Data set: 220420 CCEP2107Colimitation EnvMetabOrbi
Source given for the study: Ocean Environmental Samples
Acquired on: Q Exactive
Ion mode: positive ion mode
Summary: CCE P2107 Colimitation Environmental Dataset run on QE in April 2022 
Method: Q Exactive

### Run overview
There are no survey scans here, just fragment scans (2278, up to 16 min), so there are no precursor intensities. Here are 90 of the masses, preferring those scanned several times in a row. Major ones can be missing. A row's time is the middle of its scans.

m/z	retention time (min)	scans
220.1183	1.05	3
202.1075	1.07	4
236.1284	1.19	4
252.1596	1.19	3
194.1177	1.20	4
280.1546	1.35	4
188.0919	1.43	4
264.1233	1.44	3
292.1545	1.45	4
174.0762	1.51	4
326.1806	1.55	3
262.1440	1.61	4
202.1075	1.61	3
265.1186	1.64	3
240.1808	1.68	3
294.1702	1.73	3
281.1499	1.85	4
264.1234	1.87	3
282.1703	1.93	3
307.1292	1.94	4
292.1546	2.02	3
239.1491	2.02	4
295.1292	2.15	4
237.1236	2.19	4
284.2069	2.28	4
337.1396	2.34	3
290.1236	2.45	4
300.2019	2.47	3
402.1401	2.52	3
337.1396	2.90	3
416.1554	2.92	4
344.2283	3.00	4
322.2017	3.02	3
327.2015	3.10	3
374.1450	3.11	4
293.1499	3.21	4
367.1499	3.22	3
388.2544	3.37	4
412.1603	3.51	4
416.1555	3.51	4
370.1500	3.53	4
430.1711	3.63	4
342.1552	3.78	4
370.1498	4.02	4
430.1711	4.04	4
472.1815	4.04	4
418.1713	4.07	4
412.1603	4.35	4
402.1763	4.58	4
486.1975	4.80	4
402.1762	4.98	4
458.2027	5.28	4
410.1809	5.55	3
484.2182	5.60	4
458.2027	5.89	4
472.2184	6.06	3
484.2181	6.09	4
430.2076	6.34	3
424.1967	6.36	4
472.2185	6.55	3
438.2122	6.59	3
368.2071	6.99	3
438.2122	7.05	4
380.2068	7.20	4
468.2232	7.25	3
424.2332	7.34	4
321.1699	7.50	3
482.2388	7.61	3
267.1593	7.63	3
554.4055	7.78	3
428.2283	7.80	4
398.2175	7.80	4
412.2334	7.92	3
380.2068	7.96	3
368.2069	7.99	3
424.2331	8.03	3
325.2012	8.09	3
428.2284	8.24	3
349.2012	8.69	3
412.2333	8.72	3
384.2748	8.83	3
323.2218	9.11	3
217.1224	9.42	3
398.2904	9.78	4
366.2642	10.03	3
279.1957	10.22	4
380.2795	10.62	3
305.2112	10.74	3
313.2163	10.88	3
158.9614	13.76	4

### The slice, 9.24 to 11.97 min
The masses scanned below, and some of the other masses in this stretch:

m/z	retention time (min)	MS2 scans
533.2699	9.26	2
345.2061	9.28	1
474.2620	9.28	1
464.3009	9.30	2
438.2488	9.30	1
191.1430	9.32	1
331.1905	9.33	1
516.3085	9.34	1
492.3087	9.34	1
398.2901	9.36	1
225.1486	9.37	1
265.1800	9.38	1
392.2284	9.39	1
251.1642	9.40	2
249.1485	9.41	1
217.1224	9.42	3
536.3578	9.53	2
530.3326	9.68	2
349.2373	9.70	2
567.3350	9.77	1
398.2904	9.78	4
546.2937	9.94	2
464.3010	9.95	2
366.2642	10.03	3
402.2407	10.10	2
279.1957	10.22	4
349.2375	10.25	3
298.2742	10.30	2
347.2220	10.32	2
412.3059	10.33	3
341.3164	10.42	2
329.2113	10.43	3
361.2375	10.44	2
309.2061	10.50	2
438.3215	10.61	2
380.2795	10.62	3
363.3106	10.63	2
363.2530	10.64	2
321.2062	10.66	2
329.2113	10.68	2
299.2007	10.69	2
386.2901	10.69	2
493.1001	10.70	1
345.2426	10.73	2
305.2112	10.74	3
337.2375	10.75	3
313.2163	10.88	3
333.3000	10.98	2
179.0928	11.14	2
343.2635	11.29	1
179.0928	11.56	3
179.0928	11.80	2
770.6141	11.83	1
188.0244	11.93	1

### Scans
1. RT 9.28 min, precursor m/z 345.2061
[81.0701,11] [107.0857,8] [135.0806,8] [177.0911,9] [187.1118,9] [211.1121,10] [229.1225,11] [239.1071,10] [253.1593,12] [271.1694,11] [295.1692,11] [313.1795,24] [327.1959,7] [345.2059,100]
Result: Ion formula C21H29O4+; adduct and structure open.
Peak formulas, by exact mass:
  81.0701 = C6H9+
  107.0857 = C8H11+
  135.0806 = C9H11O+
  177.0911 = C11H13O2+
  187.1118 = C13H15O+
  211.1121 = C15H15O+
  229.1225 = C15H17O2+
  253.1593 = C18H21O+ (loss of C3H8O3)
  271.1694 = C18H23O2+ (loss of C3H6O2)
  295.1692 = C20H23O2+
  313.1795 = C20H25O3+ (loss of CH4O)
  327.1959 = C21H27O3+ (loss of H2O)
  345.2059 = C21H29O4+ precursor

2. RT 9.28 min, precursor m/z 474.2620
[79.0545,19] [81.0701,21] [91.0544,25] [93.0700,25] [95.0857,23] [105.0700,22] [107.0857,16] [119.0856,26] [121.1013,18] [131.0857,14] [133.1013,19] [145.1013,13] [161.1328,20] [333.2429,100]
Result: LPE 18:4, C23H40NO7P, [M+H]+; lysophosphatidylethanolamine by its class-specific fragments.
Peak formulas, by exact mass:
  79.0545 = C6H7+
  81.0701 = C6H9+
  91.0544 = C7H7+
  93.0700 = C7H9+
  95.0857 = C7H11+
  105.0700 = C8H9+
  107.0857 = C8H11+
  119.0856 = C9H11+
  121.1013 = C9H13+
  131.0857 = C10H11+
  133.1013 = C10H13+
  145.1013 = C11H13+
  161.1328 = C12H17+
  333.2429 = C21H33O3+

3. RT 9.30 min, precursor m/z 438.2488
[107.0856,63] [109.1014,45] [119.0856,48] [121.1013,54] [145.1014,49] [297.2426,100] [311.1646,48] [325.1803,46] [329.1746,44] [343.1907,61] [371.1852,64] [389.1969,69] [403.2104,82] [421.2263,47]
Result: C23H36NO7+; most likely C23H32O7 as [M+NH4]+. No structure assigned.
Peak formulas, by exact mass:
  107.0856 = C8H11+
  109.1014 = C8H13+
  119.0856 = C9H11+
  121.1013 = C9H13+
  145.1014 = C11H13+
  297.2426 = C18H33O3+
  311.1646 = C20H23O3+
  325.1803 = C21H25O3+
  329.1746 = C20H25O4+
  343.1907 = C21H27O4+
  371.1852 = C22H27O5+
  389.1969 = C22H29O6+

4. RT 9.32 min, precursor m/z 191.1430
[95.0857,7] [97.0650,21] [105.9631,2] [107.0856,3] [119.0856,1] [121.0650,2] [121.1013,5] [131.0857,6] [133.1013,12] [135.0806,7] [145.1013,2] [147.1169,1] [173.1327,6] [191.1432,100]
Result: Ion formula C13H19O+; adduct and structure open.
Peak formulas, by exact mass:
  95.0857 = C7H11+ (loss of C6H8O)
  97.0650 = C6H9O+ (loss of C7H10)
  107.0856 = C8H11+ (loss of C5H8O)
  119.0856 = C9H11+ (loss of C4H8O)
  121.0650 = C8H9O+ (loss of C5H10)
  121.1013 = C9H13+ (loss of C4H6O)
  131.0857 = C10H11+ (loss of C3H8O)
  133.1013 = C10H13+ (loss of C3H6O)
  135.0806 = C9H11O+ (loss of C4H8)
  145.1013 = C11H13+ (loss of C2H6O)
  147.1169 = C11H15+ (loss of C2H4O)
  173.1327 = C13H17+ (loss of H2O)
  191.1432 = C13H19O+ precursor

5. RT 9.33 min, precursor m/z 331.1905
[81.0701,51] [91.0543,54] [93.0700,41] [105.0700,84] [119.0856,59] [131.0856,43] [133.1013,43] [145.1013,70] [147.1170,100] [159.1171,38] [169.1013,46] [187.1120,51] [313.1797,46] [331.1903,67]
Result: Ion formula C20H27O4+; adduct and structure open.
Peak formulas, by exact mass:
  81.0701 = C6H9+
  91.0543 = C7H7+
  93.0700 = C7H9+
  105.0700 = C8H9+
  119.0856 = C9H11+
  131.0856 = C10H11+
  133.1013 = C10H13+
  145.1013 = C11H13+
  147.1170 = C11H15+
  159.1171 = C12H15+
  169.1013 = C13H13+
  187.1120 = C13H15O+
  313.1797 = C20H25O3+ (loss of H2O)
  331.1903 = C20H27O4+ precursor

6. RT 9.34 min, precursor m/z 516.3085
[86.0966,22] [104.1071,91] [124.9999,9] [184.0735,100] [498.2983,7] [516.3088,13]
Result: Level 3: LPC 18:4 | C26H46NO7P | [M+H]+.
Peak formulas, by exact mass:
  86.0966 = C5H12N+
  104.1071 = C5H14NO+
  124.9999 = C2H6O4P+
  184.0735 = C5H15NO4P+
  498.2983 = C26H45NO6P+ (loss of H2O)
  516.3088 = C26H47NO7P+ precursor

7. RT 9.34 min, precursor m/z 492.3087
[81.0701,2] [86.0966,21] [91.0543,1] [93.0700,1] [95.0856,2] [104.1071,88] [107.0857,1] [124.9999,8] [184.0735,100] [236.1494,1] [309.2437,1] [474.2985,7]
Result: Fragments are those of a lysophosphatidylcholine. Mass fits LPC 16:2, C24H46NO7P, as [M+H]+.
Peak formulas, by exact mass:
  86.0966 = C5H12N+
  104.1071 = C5H14NO+
  124.9999 = C2H6O4P+
  184.0735 = C5H15NO4P+
  474.2985 = C24H45NO6P+ (loss of H2O)

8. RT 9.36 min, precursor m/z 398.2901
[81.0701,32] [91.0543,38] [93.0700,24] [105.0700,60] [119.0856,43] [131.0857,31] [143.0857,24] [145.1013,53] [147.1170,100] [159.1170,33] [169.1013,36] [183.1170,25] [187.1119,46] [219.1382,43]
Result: C22H40NO5+; most likely C22H36O5 as [M+NH4]+. No structure assigned.
Peak formulas, by exact mass:
  81.0701 = C6H9+
  91.0543 = C7H7+
  93.0700 = C7H9+
  105.0700 = C8H9+
  119.0856 = C9H11+
  131.0857 = C10H11+
  143.0857 = C11H11+
  145.1013 = C11H13+
  147.1170 = C11H15+
  159.1170 = C12H15+
  169.1013 = C13H13+
  183.1170 = C14H15+
  187.1119 = C13H15O+

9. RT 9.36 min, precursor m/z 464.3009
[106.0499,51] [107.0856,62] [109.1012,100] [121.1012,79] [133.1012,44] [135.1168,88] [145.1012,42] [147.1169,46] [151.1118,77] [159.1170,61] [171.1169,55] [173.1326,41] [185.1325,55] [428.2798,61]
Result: Ion formula C26H42NO6+; adduct and structure open.
Peak formulas, by exact mass:
  106.0499 = C3H8NO3+
  107.0856 = C8H11+
  109.1012 = C8H13+
  121.1012 = C9H13+
  133.1012 = C10H13+
  135.1168 = C10H15+
  145.1012 = C11H13+
  147.1169 = C11H15+
  151.1118 = C10H15O+
  159.1170 = C12H15+
  171.1169 = C13H15+
  173.1326 = C13H17+
  185.1325 = C14H17+
  428.2798 = C26H38NO4+ (loss of 2 H2O)

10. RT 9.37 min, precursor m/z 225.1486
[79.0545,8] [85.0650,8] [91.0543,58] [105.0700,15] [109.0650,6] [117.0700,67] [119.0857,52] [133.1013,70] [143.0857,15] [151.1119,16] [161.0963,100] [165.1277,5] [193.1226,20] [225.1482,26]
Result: Ion formula C13H21O3+; adduct and structure open.
Peak formulas, by exact mass:
  79.0545 = C6H7+
  85.0650 = C5H9O+
  91.0543 = C7H7+
  105.0700 = C8H9+
  109.0650 = C7H9O+
  117.0700 = C9H9+
  119.0857 = C9H11+
  133.1013 = C10H13+ (loss of C3H8O3)
  143.0857 = C11H11+
  151.1119 = C10H15O+ (loss of C3H6O2)
  161.0963 = C11H13O+
  165.1277 = C11H17O+ (loss of C2H4O2)
  193.1226 = C12H17O2+ (loss of CH4O)
  225.1482 = C13H21O3+ precursor

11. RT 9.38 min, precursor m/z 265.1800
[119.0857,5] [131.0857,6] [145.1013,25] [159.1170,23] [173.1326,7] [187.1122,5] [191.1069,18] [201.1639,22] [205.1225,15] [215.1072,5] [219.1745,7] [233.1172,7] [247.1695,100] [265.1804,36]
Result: C16H25O3+; most likely C16H24O3 as [M+H]+. No structure assigned.
Peak formulas, by exact mass:
  119.0857 = C9H11+
  131.0857 = C10H11+
  145.1013 = C11H13+
  159.1170 = C12H15+
  173.1326 = C13H17+ (loss of C3H8O3)
  187.1122 = C13H15O+
  191.1069 = C12H15O2+ (loss of C4H10O)
  201.1639 = C15H21+ (loss of CH2O2 + H2O)
  205.1225 = C13H17O2+ (loss of C3H8O)
  219.1745 = C15H23O+ (loss of CH2O2)
  247.1695 = C16H23O2+ (loss of H2O)
  265.1804 = C16H25O3+ precursor

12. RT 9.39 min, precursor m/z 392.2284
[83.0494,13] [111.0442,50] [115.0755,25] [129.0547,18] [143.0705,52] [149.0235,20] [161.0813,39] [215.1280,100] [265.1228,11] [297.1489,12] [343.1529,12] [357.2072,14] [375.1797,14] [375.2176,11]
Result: C18H34NO8+; most likely C18H30O8 as [M+NH4]+. No structure assigned.
Peak formulas, by exact mass:
  83.0494 = C5H7O+
  111.0442 = C6H7O2+
  115.0755 = C6H11O2+
  129.0547 = C6H9O3+
  143.0705 = C7H11O3+
  149.0235 = C8H5O3+
  161.0813 = C7H13O4+
  215.1280 = C11H19O4+

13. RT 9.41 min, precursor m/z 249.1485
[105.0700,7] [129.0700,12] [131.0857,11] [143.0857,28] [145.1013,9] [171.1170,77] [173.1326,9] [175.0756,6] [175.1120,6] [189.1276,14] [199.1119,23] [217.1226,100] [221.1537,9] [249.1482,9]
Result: C15H21O3+; most likely C15H20O3 as [M+H]+. No structure assigned.
Peak formulas, by exact mass:
  105.0700 = C8H9+
  129.0700 = C10H9+
  131.0857 = C10H11+
  143.0857 = C11H11+
  145.1013 = C11H13+
  171.1170 = C13H15+ (loss of C2H6O3)
  173.1326 = C13H17+ (loss of C2H4O3)
  175.0756 = C11H11O2+ (loss of C4H10O)
  175.1120 = C12H15O+ (loss of C3H6O2)
  189.1276 = C13H17O+ (loss of C2H4O2)
  199.1119 = C14H15O+
  217.1226 = C14H17O2+ (loss of CH4O)
  221.1537 = C14H21O2+ (loss of CO)
  249.1482 = C15H21O3+ precursor

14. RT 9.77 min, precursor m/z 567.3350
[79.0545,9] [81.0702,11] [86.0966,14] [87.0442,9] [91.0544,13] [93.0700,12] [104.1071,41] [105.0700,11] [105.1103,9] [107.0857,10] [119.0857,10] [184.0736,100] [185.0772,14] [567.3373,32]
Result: Fragments with one fitting formula: 119.0857 C9H11+, 107.0857 C8H11+, 105.0700 C8H9+, 104.1071 C5H14NO+, 93.0700 C7H9+, 91.0544 C7H7+, 87.0442 C4H7O2+, 86.0966 C5H12N+, 81.0702 C6H9+, 79.0545 C6H7+. Candidate ion formulas, none certain: C34H48ClN2O3+ 0.08. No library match.

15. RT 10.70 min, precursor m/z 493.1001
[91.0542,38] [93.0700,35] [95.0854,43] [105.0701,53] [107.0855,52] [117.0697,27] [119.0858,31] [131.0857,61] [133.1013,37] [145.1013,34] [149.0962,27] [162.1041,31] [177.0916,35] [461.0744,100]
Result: Precursor loses CH4O to 461.0744. Fragments with one fitting formula: 149.0962 C10H13O+, 145.1013 C11H13+, 133.1013 C10H13+, 131.0857 C10H11+, 119.0858 C9H11+, 117.0697 C9H9+, 107.0855 C8H11+, 105.0701 C8H9+, 95.0854 C7H11+, 93.0700 C7H9+, 91.0542 C7H7+. Candidate ion formulas, none certain: C19H25O13S+ 0.28. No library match.

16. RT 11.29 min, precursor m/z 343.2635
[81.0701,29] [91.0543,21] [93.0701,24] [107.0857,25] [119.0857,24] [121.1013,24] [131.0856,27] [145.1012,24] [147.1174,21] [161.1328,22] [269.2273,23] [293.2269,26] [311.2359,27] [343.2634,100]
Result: A weak lead: FA 22:6 methyl ester, C23H34O2, [M+H]+.
Peak formulas, by exact mass:
  81.0701 = C6H9+
  91.0543 = C7H7+
  93.0701 = C7H9+
  107.0857 = C8H11+
  119.0857 = C9H11+
  121.1013 = C9H13+
  131.0856 = C10H11+
  145.1012 = C11H13+
  147.1174 = C11H15+
  161.1328 = C12H17+
  269.2273 = C20H29+ (loss of C3H6O2)
  293.2269 = C22H29+
  343.2634 = C23H35O2+ precursor

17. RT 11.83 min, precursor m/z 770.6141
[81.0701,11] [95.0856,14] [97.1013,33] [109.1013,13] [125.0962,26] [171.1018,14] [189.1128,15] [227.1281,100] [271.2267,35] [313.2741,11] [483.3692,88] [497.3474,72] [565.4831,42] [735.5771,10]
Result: Ion formula probably C44H84NO9+.
Peak formulas, by exact mass:
  81.0701 = C6H9+
  95.0856 = C7H11+
  97.1013 = C7H13+
  109.1013 = C8H13+
  125.0962 = C8H13O+
  171.1018 = C9H15O3+
  189.1128 = C9H17O4+
  227.1281 = C12H19O4+
  271.2267 = C16H31O3+
  313.2741 = C19H37O3+
  483.3692 = C28H51O6+
  497.3474 = C28H49O7+
  565.4831 = C35H65O5+
  735.5771 = C44H79O8+ (loss of H2O + NH3)

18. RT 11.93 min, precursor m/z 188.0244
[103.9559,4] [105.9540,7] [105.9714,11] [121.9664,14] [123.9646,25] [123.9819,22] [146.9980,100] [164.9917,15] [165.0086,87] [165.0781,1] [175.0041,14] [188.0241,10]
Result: Likely iron adduct ion: FeC5H12N2O2+.

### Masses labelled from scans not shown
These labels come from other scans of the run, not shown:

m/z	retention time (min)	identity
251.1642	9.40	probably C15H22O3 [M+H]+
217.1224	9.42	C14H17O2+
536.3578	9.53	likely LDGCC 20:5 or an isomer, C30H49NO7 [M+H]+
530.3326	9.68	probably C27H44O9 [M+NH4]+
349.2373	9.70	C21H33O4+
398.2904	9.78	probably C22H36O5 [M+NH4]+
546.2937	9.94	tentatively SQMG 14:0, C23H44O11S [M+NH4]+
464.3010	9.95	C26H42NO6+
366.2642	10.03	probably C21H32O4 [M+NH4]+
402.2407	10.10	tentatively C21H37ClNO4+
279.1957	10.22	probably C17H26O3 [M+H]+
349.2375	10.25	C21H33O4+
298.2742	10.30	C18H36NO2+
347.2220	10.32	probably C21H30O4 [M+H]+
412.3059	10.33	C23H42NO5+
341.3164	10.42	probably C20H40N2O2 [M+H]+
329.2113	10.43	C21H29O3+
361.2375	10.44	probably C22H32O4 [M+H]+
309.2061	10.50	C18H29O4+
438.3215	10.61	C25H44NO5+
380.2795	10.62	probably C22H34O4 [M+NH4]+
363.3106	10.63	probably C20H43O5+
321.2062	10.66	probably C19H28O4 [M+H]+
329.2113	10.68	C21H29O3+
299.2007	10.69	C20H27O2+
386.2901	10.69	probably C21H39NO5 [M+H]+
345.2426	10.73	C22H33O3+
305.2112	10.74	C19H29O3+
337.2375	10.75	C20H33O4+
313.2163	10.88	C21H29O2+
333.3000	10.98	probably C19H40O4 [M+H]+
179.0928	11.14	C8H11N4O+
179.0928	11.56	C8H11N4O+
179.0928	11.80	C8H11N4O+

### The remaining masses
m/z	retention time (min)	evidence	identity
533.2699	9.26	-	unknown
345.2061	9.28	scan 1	C21H29O4+
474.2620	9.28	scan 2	LPE 18:4, C23H40NO7P [M+H]+
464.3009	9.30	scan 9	C26H42NO6+
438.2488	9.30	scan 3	probably C23H32O7 [M+NH4]+
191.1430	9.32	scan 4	C13H19O+
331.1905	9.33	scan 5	C20H27O4+
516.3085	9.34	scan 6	LPC 18:4, C26H46NO7P [M+H]+
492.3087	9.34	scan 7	LPC 16:2, C24H46NO7P [M+H]+
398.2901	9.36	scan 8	probably C22H36O5 [M+NH4]+
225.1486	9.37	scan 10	C13H21O3+
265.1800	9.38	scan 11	probably C16H24O3 [M+H]+
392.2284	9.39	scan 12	probably C18H30O8 [M+NH4]+
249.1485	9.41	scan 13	probably C15H20O3 [M+H]+
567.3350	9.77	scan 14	unknown
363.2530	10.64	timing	probably [M+H]+ of the molecule that gives 380.2795 (C22H34O4)
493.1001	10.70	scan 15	unknown
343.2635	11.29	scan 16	tentatively FA 22:6 methyl ester, C23H34O2 [M+H]+
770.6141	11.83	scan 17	tentatively C44H84NO9+
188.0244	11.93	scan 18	probably an iron adduct ion

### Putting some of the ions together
- At 10.62 min, 2 masses probably come from one molecule, C22H34O4: 380.2795 [M+NH4]+ and 363.2530 [M+H]+.